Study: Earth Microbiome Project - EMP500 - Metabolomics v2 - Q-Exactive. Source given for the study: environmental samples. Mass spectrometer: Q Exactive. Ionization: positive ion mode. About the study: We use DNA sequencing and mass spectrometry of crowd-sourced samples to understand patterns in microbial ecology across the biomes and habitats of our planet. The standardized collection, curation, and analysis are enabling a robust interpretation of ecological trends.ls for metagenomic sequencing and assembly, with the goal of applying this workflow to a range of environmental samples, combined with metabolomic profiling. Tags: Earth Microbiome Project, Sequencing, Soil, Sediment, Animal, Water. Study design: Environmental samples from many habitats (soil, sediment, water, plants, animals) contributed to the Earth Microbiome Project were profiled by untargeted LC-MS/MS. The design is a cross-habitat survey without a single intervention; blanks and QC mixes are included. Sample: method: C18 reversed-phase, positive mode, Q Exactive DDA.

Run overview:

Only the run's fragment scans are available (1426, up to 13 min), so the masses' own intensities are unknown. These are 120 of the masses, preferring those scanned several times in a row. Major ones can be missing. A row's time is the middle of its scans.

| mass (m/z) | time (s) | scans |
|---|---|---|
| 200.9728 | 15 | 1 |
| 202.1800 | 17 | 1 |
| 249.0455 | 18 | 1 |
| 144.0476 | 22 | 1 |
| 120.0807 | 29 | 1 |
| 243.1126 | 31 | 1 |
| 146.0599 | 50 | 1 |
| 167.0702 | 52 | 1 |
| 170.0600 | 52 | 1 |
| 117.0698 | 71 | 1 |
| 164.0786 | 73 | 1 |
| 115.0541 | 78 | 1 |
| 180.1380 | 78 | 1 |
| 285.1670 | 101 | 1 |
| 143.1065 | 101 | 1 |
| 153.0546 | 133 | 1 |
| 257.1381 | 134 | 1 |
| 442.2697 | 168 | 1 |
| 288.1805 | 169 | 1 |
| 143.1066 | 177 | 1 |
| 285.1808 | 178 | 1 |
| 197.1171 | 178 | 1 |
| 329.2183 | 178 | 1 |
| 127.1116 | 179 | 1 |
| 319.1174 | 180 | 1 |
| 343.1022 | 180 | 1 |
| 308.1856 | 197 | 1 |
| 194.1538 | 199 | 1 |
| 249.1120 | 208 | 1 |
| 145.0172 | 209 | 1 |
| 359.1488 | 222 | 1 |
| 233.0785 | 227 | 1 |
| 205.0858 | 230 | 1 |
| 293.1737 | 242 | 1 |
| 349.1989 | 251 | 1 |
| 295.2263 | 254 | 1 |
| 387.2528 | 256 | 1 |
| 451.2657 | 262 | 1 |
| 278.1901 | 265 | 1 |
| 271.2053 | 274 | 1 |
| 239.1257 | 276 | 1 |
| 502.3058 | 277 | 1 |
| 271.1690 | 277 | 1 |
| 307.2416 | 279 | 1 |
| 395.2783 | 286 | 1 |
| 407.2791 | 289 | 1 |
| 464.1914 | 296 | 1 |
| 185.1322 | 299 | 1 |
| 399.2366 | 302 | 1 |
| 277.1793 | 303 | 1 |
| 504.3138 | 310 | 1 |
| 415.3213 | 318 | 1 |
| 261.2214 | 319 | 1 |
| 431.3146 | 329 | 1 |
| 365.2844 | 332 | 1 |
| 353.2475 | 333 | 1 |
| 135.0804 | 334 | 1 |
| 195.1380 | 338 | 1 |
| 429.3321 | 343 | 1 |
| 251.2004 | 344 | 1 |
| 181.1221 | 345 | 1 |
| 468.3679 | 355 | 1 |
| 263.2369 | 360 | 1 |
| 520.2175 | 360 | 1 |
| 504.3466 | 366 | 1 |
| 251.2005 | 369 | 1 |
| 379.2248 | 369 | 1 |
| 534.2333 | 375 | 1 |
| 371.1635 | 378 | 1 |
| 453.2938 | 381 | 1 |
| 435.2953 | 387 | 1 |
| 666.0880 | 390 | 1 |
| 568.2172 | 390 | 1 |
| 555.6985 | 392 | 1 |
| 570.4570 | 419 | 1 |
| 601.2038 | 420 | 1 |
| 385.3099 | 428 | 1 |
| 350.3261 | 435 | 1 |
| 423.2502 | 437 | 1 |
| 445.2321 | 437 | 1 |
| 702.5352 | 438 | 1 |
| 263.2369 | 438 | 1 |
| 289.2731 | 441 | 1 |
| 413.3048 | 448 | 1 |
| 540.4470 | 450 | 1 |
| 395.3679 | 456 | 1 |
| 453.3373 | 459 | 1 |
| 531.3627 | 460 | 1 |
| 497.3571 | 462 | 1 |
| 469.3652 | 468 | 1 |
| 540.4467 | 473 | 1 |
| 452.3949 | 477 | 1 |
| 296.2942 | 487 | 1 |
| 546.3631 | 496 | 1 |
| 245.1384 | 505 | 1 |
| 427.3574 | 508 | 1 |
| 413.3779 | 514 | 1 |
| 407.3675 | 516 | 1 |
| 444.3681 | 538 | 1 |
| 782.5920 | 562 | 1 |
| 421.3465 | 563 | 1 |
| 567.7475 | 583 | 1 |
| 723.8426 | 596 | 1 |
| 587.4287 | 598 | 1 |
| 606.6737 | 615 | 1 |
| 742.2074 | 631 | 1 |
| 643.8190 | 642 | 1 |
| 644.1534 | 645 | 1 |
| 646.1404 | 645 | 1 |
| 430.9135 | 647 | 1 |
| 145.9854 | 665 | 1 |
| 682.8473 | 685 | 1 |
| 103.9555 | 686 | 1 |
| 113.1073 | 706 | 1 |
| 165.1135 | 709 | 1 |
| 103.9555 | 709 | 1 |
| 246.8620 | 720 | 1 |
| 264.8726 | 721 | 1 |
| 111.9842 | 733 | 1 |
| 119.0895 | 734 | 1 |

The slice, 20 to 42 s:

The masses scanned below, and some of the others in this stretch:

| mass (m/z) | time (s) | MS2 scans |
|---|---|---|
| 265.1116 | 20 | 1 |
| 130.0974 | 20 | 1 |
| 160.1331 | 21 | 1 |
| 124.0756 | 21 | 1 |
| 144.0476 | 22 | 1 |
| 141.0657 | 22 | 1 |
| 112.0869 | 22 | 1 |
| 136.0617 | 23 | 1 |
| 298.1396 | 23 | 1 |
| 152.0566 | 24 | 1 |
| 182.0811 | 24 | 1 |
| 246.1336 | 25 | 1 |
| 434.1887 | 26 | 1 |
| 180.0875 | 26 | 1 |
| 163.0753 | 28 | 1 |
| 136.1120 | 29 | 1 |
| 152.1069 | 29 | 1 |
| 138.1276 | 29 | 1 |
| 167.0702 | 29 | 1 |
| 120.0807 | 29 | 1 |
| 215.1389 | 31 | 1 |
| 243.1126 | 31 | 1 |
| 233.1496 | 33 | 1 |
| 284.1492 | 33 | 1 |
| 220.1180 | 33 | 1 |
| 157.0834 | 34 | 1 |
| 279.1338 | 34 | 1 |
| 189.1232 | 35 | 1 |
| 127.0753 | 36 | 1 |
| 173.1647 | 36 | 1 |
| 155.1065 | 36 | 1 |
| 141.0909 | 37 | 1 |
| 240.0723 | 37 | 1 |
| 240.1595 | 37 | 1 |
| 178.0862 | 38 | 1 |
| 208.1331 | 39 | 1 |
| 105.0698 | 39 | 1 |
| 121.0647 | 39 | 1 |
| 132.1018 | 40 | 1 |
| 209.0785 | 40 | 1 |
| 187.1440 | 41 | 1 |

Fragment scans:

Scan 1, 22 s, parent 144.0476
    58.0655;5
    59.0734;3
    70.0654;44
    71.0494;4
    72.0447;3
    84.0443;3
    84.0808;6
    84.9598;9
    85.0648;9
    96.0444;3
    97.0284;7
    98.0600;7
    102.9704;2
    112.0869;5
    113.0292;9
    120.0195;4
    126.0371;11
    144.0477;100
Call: Composition C6H10NOS+; not identified further.
Fragment ions:
  m/z 58.0655 C3H8N+ loss of C3H2OS
  m/z 70.0654 C4H8N+ loss of C2H2OS
  m/z 71.0494 C4H7O+ loss of C2H3NS
  m/z 72.0447 C3H6NO+ loss of C3H4S
  m/z 84.0443 C4H6NO+ loss of C2H4S
  m/z 84.0808 C5H10N+ loss of COS
  m/z 85.0648 C5H9O+ loss of CHNS
  m/z 96.0444 C5H6NO+ loss of CH4S
  m/z 98.0600 C5H8NO+ loss of CH2S
  m/z 126.0371 C6H8NS+ loss of H2O
  m/z 144.0477 precursor

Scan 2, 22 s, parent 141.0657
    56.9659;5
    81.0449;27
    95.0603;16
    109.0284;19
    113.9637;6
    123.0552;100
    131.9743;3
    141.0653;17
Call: Tentatively imidazole propionate, O=C(O)CCc1c[nH]cn1 (C6H8N2O2, [M+H]+). Likely class: Azoles.
Fragment ions:
  m/z 81.0449 C4H5N2+ loss of C2H4O2
  m/z 95.0603 C5H7N2+ loss of CH2O2
  m/z 123.0552 C6H7N2O+ loss of H2O
  m/z 141.0653 precursor
Possible structures for C6H8N2O2 [M+H]+ (probability):
  imidazole propionate, O=C(O)CCc1c[nH]cn1 (0.52)
  2-(1,2-dihydropyrazin-2-yl)acetic acid, O=C(O)CC1C=NC=CN1 (0.05)
  something else (0.43)

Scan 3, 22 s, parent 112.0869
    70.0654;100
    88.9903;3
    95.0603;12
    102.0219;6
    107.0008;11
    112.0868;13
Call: Composition C5H10N3+; not identified further.
Fragment ions:
  m/z 70.0654 C4H8N+ loss of CH2N2
  m/z 95.0603 C5H7N2+ loss of NH3
  m/z 112.0868 precursor
Possible structures for C5H9N3 [M+H]+ (probability):
  2,5-dihydropyrrole-1-carboximidamide, N=C(N)N1CC=CC1 (0.47)
  pyrrolidin-2-ylcyanamide, N#CNC1CCCN1 (0.17)
  something else (0.36)

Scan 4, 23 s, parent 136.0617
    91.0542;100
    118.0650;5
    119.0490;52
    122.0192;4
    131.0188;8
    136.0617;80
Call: Composition C5H6N5+; not identified further.

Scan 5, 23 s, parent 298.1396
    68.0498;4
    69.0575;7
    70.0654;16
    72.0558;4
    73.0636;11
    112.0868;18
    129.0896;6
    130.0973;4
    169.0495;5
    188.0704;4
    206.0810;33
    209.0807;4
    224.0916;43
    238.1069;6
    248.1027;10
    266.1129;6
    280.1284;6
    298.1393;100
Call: Composition C13H20N3O5+; not identified further.
Fragment ions:
  m/z 68.0498 C4H6N+
  m/z 70.0654 C4H8N+
  m/z 112.0868 C5H10N3+ loss of C8H10O5
  m/z 130.0973 C5H12N3O+ loss of C8H8O4
  m/z 169.0495 C8H9O4+ loss of C5H11N3O
  m/z 188.0704 C11H10NO2+
  m/z 206.0810 C11H12NO3+ loss of C2H8N2O2
  m/z 209.0807 C11H13O4+ loss of C2H7N3O
  m/z 224.0916 C11H14NO4+ loss of C2H6N2O
  m/z 238.1069 C12H16NO4+ loss of CH4N2O
  m/z 248.1027 C12H14N3O3+
  m/z 266.1129 C12H16N3O4+ loss of CH4O
  m/z 280.1284 C13H18N3O4+ loss of H2O
  m/z 298.1393 precursor

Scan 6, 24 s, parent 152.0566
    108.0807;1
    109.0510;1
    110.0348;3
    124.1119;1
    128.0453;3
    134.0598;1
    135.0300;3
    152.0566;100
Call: Composition C5H6N5O+; not identified further. Likely class: Imidazopyrimidines.
Fragment ions:
  m/z 109.0510 C4H5N4+ loss of HNCO
  m/z 110.0348 C4H4N3O+ loss of CH2N2
  m/z 135.0300 C5H3N4O+ loss of NH3
  m/z 152.0566 precursor

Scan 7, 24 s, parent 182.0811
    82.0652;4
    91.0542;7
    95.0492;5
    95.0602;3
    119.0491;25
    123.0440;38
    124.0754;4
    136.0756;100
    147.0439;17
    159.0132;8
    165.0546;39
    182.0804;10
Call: [M+H]+, C9H11NO3, c1cc(O)ccc1CC(N)C(=O)O, Tyrosine [level 2]. Class: Carboxylic acids and derivatives.
Fragment ions:
  m/z 91.0542 C7H7+ loss of C2H5NO3
  m/z 95.0492 C6H7O+ loss of C3H5NO2
  m/z 119.0491 C8H7O+ loss of CH5NO2
  m/z 123.0440 C7H7O2+ loss of C2H5NO
  m/z 136.0756 C8H10NO+ loss of CH2O2
  m/z 147.0439 C9H7O2+ loss of H2O + NH3
  m/z 165.0546 C9H9O3+ loss of NH3
  m/z 182.0804 precursor

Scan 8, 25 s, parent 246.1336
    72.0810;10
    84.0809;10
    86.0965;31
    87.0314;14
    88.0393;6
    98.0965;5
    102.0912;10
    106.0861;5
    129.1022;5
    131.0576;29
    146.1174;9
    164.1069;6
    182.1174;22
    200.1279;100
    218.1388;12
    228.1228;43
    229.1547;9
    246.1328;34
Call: Composition C11H20NO5+; not identified further. Likely class: Carboxylic acids and derivatives.
Fragment ions:
  m/z 72.0810 C4H10N+ loss of C7H10O5
  m/z 84.0809 C5H10N+ loss of C6H10O5
  m/z 86.0965 C5H12N+ loss of C6H8O5
  m/z 88.0393 C3H6NO2+ loss of C8H14O3
  m/z 98.0965 C6H12N+ loss of C5H8O5
  m/z 102.0912 C5H12NO+ loss of C6H8O4
  m/z 106.0861 C4H12NO2+ loss of C7H8O3
  m/z 146.1174 C7H16NO2+ loss of C4H4O3
  m/z 164.1069 C10H14NO+
  m/z 182.1174 C10H16NO2+ loss of CH2O2 + H2O
  m/z 200.1279 C10H18NO3+ loss of CH2O2
  m/z 218.1388 C10H20NO4+ loss of CO
  m/z 228.1228 C11H18NO4+ loss of H2O
  m/z 246.1328 precursor

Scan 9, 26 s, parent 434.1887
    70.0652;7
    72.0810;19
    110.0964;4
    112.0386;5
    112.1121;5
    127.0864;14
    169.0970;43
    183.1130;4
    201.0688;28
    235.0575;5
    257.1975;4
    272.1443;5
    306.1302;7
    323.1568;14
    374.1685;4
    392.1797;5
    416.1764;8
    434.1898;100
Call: C17H32N5O4S2+; most likely C17H31N5O4S2 as [M+H]+. No structure assigned. Likely class: Carboxylic acids and derivatives.
Fragment ions:
  m/z 70.0652 C4H8N+
  m/z 72.0810 C4H10N+
  m/z 110.0964 C7H12N+
  m/z 112.0386 C5H6NO2+
  m/z 112.1121 C7H14N+
  m/z 127.0864 C6H11N2O+
  m/z 169.0970 C8H13N2O2+
  m/z 183.1130 C9H15N2O2+
  m/z 257.1975 C12H25N4O2+ loss of C5H7NO2S2
  m/z 306.1302 C12H24N3O2S2+ loss of C5H8N2O2
  m/z 323.1568 C12H27N4O2S2+ loss of C5H5NO2
  m/z 374.1685 C15H28N5O2S2+ loss of C2H4O2
  m/z 434.1898 precursor

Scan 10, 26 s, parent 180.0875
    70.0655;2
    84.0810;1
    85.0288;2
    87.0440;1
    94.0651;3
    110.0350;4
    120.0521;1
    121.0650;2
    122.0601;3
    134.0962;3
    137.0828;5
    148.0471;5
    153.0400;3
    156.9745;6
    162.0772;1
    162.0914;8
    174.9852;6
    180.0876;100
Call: Composition C7H10N5O+; not identified further. A better scan would help confirm this.

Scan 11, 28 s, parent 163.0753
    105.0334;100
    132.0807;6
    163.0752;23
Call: Composition C10H11O2+; not identified further.
Fragment ions:
  m/z 105.0334 C7H5O+ loss of C3H6O
  m/z 163.0752 precursor

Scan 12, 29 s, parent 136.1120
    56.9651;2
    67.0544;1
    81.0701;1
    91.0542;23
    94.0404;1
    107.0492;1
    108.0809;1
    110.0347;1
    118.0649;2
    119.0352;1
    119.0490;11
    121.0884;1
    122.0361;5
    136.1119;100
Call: Composition C9H14N+; not identified further.
Fragment ions:
  m/z 81.0701 C6H9+ loss of C3H5N
  m/z 91.0542 C7H7+ loss of C2H7N
  m/z 136.1119 precursor

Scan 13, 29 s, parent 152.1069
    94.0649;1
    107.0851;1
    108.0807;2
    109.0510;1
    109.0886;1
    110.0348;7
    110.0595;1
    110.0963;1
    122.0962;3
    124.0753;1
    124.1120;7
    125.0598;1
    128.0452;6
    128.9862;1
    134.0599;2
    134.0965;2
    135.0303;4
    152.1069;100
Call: Composition C9H14NO+; not identified further. A better scan would help confirm this.

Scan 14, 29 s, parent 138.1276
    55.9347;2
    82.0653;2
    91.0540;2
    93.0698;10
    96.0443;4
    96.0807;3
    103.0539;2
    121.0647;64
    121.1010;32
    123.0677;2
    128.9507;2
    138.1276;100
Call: Composition C9H16N+; not identified further.

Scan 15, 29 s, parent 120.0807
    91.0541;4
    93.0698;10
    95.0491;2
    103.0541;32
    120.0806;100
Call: Composition C8H10N+; not identified further.
Fragment ions:
  m/z 91.0541 C7H7+ loss of CH3N
  m/z 93.0698 C7H9+ loss of HCN
  m/z 103.0541 C8H7+ loss of NH3
  m/z 120.0806 precursor

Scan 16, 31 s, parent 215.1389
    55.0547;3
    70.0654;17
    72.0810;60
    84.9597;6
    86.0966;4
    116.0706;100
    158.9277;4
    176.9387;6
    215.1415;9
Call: Level 2: Valylproline | C10H18N2O3 | [M+H]+ | CC(C)C(N)C(=O)N1CCCC1C(=O)O. Belongs to Organic acids and derivatives > Carboxylic acids and derivatives.
Fragment ions:
  m/z 55.0547 C4H7+ loss of C6H12N2O3
  m/z 70.0654 C4H8N+ pyrrolinium (proline/pyrrolidine immonium)
  m/z 72.0810 C4H10N+ valine immonium
  m/z 86.0966 C5H12N+ loss of C5H7NO3
  m/z 116.0706 C5H10NO2+ (*N1CCCC1C(=O)O)
  m/z 215.1415 precursor

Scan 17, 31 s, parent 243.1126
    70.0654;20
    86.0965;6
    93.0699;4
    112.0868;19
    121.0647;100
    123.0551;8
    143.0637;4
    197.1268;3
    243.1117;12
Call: Composition C14H15N2O2+; not identified further.
Fragment ions:
  m/z 70.0654 C4H8N+ loss of C10H7NO2
  m/z 121.0647 C8H9O+ loss of C6H6N2O
  m/z 123.0551 C6H7N2O+ loss of C8H8O
  m/z 243.1117 precursor

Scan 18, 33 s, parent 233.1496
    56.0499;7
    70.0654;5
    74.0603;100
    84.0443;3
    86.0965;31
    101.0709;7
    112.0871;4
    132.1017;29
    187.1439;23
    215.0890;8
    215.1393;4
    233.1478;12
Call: C10H21N2O4+; most likely C10H20N2O4 as [M+H]+. No structure assigned. Likely class: Carboxylic acids and derivatives.
Fragment ions:
  m/z 56.0499 C3H6N+ loss of C7H15NO4
  m/z 70.0654 C4H8N+ loss of C6H13NO4
  m/z 74.0603 C3H8NO+ loss of C7H13NO3
  m/z 86.0965 C5H12N+ loss of C5H9NO4
  m/z 101.0709 C4H9N2O+ loss of C6H12O3
  m/z 132.1017 C6H14NO2+ loss of C4H7NO2
  m/z 187.1439 C9H19N2O2+ loss of CH2O2
  m/z 215.1393 C10H19N2O3+ loss of H2O
  m/z 233.1478 precursor

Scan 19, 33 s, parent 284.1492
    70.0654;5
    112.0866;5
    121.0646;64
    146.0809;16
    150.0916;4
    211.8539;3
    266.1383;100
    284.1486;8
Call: C14H22NO5+; most likely C14H21NO5 as [M+H]+. No structure assigned.
Fragment ions:
  m/z 70.0654 C4H8N+
  m/z 121.0646 C8H9O+ loss of C6H13NO4
  m/z 146.0809 C6H12NO3+ loss of C8H10O2
  m/z 150.0916 C9H12NO+ loss of C5H10O4
  m/z 266.1383 C14H20NO4+ loss of H2O
  m/z 284.1486 precursor

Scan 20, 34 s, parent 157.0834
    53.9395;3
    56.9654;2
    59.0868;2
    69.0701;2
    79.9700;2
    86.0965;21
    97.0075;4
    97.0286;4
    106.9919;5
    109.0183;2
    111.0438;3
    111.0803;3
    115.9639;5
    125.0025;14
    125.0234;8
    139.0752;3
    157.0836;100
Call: Fragments with one fitting formula: 111.0438 C6H7O2+, 97.0286 C5H5O2+.

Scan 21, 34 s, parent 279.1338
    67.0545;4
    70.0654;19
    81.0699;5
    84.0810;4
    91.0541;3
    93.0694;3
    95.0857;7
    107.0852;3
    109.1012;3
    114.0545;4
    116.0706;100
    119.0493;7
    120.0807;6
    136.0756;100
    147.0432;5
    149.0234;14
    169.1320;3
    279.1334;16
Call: C14H18N2O4, seen as [M+H]+. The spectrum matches tyrosyl-proline, NC(Cc1ccc(O)cc1)C(=O)N1CCCC1C(=O)O (MSI level 2). Belongs to Carboxylic acids and derivatives.
Fragment ions:
  m/z 70.0654 C4H8N+ pyrrolinium (proline/pyrrolidine immonium)
  m/z 91.0541 C7H7+ benzyl/tropylium
  m/z 114.0545 C5H8NO2+ (*N1CCCC1C(=O)O)
  m/z 116.0706 C5H10NO2+ (*N1CCCC1C(=O)O)
  m/z 119.0493 C8H7O+ loss of C6H12N2O3
  m/z 136.0756 C8H10NO+ tyrosine immonium
  m/z 147.0432 C9H7O2+ loss of C5H12N2O2
  m/z 149.0234 C8H5O3+ loss of C6H14N2O
  m/z 279.1334 precursor

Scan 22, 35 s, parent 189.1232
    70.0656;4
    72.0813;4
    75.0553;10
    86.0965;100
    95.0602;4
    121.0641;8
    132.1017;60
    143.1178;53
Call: C8H17N2O3+; most likely C8H16N2O3 as [M+H]+. No structure assigned. Likely class: Carboxylic acids and derivatives.
Fragment ions:
  m/z 75.0553 C2H7N2O+ loss of C6H10O2
  m/z 86.0965 C5H12N+ loss of C3H5NO3
  m/z 132.1017 C6H14NO2+ loss of C2H3NO
  m/z 143.1178 C7H15N2O+ loss of CH2O2
Possible structures for C8H16N2O3 [M+H]+ (probability):
  Gly-Ile, CCC(C)C(NC(=O)CN)C(=O)O (0.15)
  Gly-Leu, CC(C)CC(NC(=O)CN)C(=O)O (0.12)
  something else (0.73)

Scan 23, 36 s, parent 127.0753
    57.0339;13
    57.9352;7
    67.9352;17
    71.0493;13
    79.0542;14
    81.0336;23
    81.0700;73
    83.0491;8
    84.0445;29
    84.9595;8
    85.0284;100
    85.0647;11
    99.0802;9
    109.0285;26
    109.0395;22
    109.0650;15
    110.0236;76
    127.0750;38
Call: Composition C7H11O2+; not identified further.
Fragment ions:
  m/z 57.0339 C3H5O+ loss of C4H6O
  m/z 71.0493 C4H7O+ loss of C3H4O
  m/z 79.0542 C6H7+ loss of CH4O2
  m/z 81.0336 C5H5O+ loss of C2H6O
  m/z 81.0700 C6H9+ loss of CH2O2
  m/z 83.0491 C5H7O+ loss of C2H4O
  m/z 85.0284 C4H5O2+ loss of C3H6
  m/z 85.0647 C5H9O+ loss of C2H2O
  m/z 99.0802 C6H11O+ loss of CO
  m/z 109.0650 C7H9O+ loss of H2O
  m/z 127.0750 precursor

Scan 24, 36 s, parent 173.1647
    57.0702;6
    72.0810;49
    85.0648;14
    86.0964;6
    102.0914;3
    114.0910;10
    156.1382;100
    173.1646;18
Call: C9H21N2O+; most likely C9H20N2O as [M+H]+. No structure assigned. Likely class: Carboximidic acids and derivatives.
Fragment ions:
  m/z 57.0702 C4H9+ loss of C5H12N2O
  m/z 72.0810 C4H10N+ loss of C5H11NO
  m/z 85.0648 C5H9O+ loss of C4H12N2
  m/z 86.0964 C5H12N+ loss of C4H9NO
  m/z 114.0910 C6H12NO+ loss of C3H9N
  m/z 156.1382 C9H18NO+ loss of NH3
  m/z 173.1646 precursor

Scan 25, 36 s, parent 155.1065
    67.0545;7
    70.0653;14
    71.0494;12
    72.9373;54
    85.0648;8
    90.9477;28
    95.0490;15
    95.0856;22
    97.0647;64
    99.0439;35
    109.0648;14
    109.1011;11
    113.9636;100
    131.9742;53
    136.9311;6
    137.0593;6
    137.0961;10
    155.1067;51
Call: Losses from the precursor: CH2O2 to 109.1011, C2H6O to 109.0648, C4H8 to 99.0439, C2H4O2 to 95.0856. Fragments with one fitting formula: 137.0961 C9H13O+, 109.1011 C8H13+, 109.0648 C7H9O+, 99.0439 C5H7O2+, 97.0647 C6H9O+, 95.0856 C7H11+, 95.0490 C6H7O+, 85.0648 C5H9O+, 71.0494 C4H7O+, 67.0545 C5H7+.

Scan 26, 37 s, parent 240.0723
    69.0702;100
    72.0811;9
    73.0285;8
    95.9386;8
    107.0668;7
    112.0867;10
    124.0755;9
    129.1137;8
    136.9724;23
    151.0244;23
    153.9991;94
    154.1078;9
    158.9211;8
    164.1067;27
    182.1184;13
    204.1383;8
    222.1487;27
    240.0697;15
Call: Candidate ion formulas, none certain: C8H18NO3S2+, score 0.43. Fragments with one fitting formula: 124.0755 C7H10NO+, 112.0867 C5H10N3+, 73.0285 C3H5O2+.

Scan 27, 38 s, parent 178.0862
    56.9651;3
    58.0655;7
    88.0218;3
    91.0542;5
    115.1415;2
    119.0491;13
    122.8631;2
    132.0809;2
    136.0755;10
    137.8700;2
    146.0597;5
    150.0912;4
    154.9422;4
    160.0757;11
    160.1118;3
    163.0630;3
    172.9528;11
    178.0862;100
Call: Composition C10H12NO2+; not identified further.
Fragment ions:
  m/z 58.0655 C3H8N+ loss of C7H4O2
  m/z 91.0542 C7H7+ loss of C3H5NO2
  m/z 119.0491 C8H7O+ loss of C2H5NO
  m/z 132.0809 C9H10N+ loss of CH2O2
  m/z 136.0755 C8H10NO+ loss of C2H2O
  m/z 146.0597 C9H8NO+ loss of CH4O
  m/z 150.0912 C9H12NO+ loss of CO
  m/z 160.0757 C10H10NO+ loss of H2O
  m/z 163.0630 C9H9NO2+•
  m/z 178.0862 precursor

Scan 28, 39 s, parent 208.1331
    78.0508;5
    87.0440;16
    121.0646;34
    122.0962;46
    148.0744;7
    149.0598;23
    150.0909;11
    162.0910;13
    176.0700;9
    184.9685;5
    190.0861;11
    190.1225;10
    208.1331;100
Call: Composition C12H18NO2+; not identified further.
Fragment ions:
  m/z 87.0440 C4H7O2+ loss of C8H11N
  m/z 121.0646 C8H9O+ loss of C4H9NO
  m/z 122.0962 C8H12N+ loss of C4H6O2
  m/z 149.0598 C9H9O2+ loss of C3H9N
  m/z 150.0909 C9H12NO+ loss of C3H6O
  m/z 162.0910 C10H12NO+ loss of C2H6O
  m/z 190.1225 C12H16NO+ loss of H2O
  m/z 208.1331 precursor

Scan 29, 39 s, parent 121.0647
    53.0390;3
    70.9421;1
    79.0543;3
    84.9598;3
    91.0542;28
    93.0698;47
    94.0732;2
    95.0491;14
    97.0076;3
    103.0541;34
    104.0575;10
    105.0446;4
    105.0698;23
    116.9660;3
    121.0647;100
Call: Composition C8H9O+; not identified further.
Fragment ions:
  m/z 53.0390 C4H5+ loss of C4H4O
  m/z 79.0543 C6H7+ loss of C2H2O
  m/z 91.0542 C7H7+ loss of CH2O
  m/z 93.0698 C7H9+ loss of CO
  m/z 95.0491 C6H7O+ loss of C2H2
  m/z 103.0541 C8H7+ loss of H2O
  m/z 121.0647 precursor

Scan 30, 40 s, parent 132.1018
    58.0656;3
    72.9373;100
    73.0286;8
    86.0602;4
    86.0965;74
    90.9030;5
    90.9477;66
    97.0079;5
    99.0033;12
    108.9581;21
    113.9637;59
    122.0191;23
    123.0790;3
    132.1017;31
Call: Composition C6H14NO2+; not identified further. Some main peaks are unassigned, so the spectrum may be mixed.

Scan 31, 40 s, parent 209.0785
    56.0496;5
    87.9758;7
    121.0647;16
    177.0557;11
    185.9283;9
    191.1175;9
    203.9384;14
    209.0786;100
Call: Composition C9H14NaO4+; not identified further. This ion alone may not settle the call.

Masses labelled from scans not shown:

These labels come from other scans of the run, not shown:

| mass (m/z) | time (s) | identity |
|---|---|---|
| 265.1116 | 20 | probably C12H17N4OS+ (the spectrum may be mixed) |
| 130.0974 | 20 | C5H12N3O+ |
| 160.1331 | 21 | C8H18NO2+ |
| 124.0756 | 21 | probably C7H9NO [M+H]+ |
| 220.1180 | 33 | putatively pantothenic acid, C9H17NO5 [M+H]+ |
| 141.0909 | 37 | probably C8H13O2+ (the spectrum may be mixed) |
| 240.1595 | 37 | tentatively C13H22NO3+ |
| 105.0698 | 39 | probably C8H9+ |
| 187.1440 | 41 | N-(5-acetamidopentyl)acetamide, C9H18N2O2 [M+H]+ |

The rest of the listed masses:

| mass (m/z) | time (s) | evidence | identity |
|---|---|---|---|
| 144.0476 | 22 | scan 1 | C6H10NOS+ |
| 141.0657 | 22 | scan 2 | tentatively imidazole propionate, C6H8N2O2 [M+H]+ |
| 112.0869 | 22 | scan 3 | C5H10N3+ |
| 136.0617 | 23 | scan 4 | probably C5H6N5+ |
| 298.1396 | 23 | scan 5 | C13H20N3O5+ |
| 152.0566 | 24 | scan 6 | C5H6N5O+ |
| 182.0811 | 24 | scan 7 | putatively Tyrosine, C9H11NO3 [M+H]+ |
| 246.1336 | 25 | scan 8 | C11H20NO5+ |
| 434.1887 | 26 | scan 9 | probably C17H31N5O4S2 [M+H]+ |
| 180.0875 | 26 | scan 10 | probably C7H10N5O+ |
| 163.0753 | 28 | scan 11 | C10H11O2+ |
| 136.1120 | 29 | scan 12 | C9H14N+ |
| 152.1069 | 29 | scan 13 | probably C9H14NO+ |
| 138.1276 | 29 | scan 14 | probably C9H16N+ |
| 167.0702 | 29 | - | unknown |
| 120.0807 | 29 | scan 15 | C8H10N+ |
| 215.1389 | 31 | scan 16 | putatively Valylproline, C10H18N2O3 [M+H]+ |
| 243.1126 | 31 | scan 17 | C14H15N2O2+ |
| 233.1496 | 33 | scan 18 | probably C10H20N2O4 [M+H]+ |
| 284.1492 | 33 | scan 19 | probably C14H21NO5 [M+H]+ |
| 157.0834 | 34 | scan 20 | unknown |
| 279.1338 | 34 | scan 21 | putatively tyrosyl-proline, C14H18N2O4 [M+H]+ |
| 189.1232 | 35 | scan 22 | probably C8H16N2O3 [M+H]+ |
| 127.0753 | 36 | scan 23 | C7H11O2+ |
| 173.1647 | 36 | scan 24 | probably C9H20N2O [M+H]+ |
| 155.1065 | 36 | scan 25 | unknown |
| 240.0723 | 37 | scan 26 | unknown |
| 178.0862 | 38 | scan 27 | C10H12NO2+ |
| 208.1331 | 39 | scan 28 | C12H18NO2+ |
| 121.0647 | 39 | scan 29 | C8H9O+ |
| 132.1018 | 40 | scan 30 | probably C6H14NO2+ (the spectrum may be mixed) |
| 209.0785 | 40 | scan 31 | probably C9H14NaO4+ |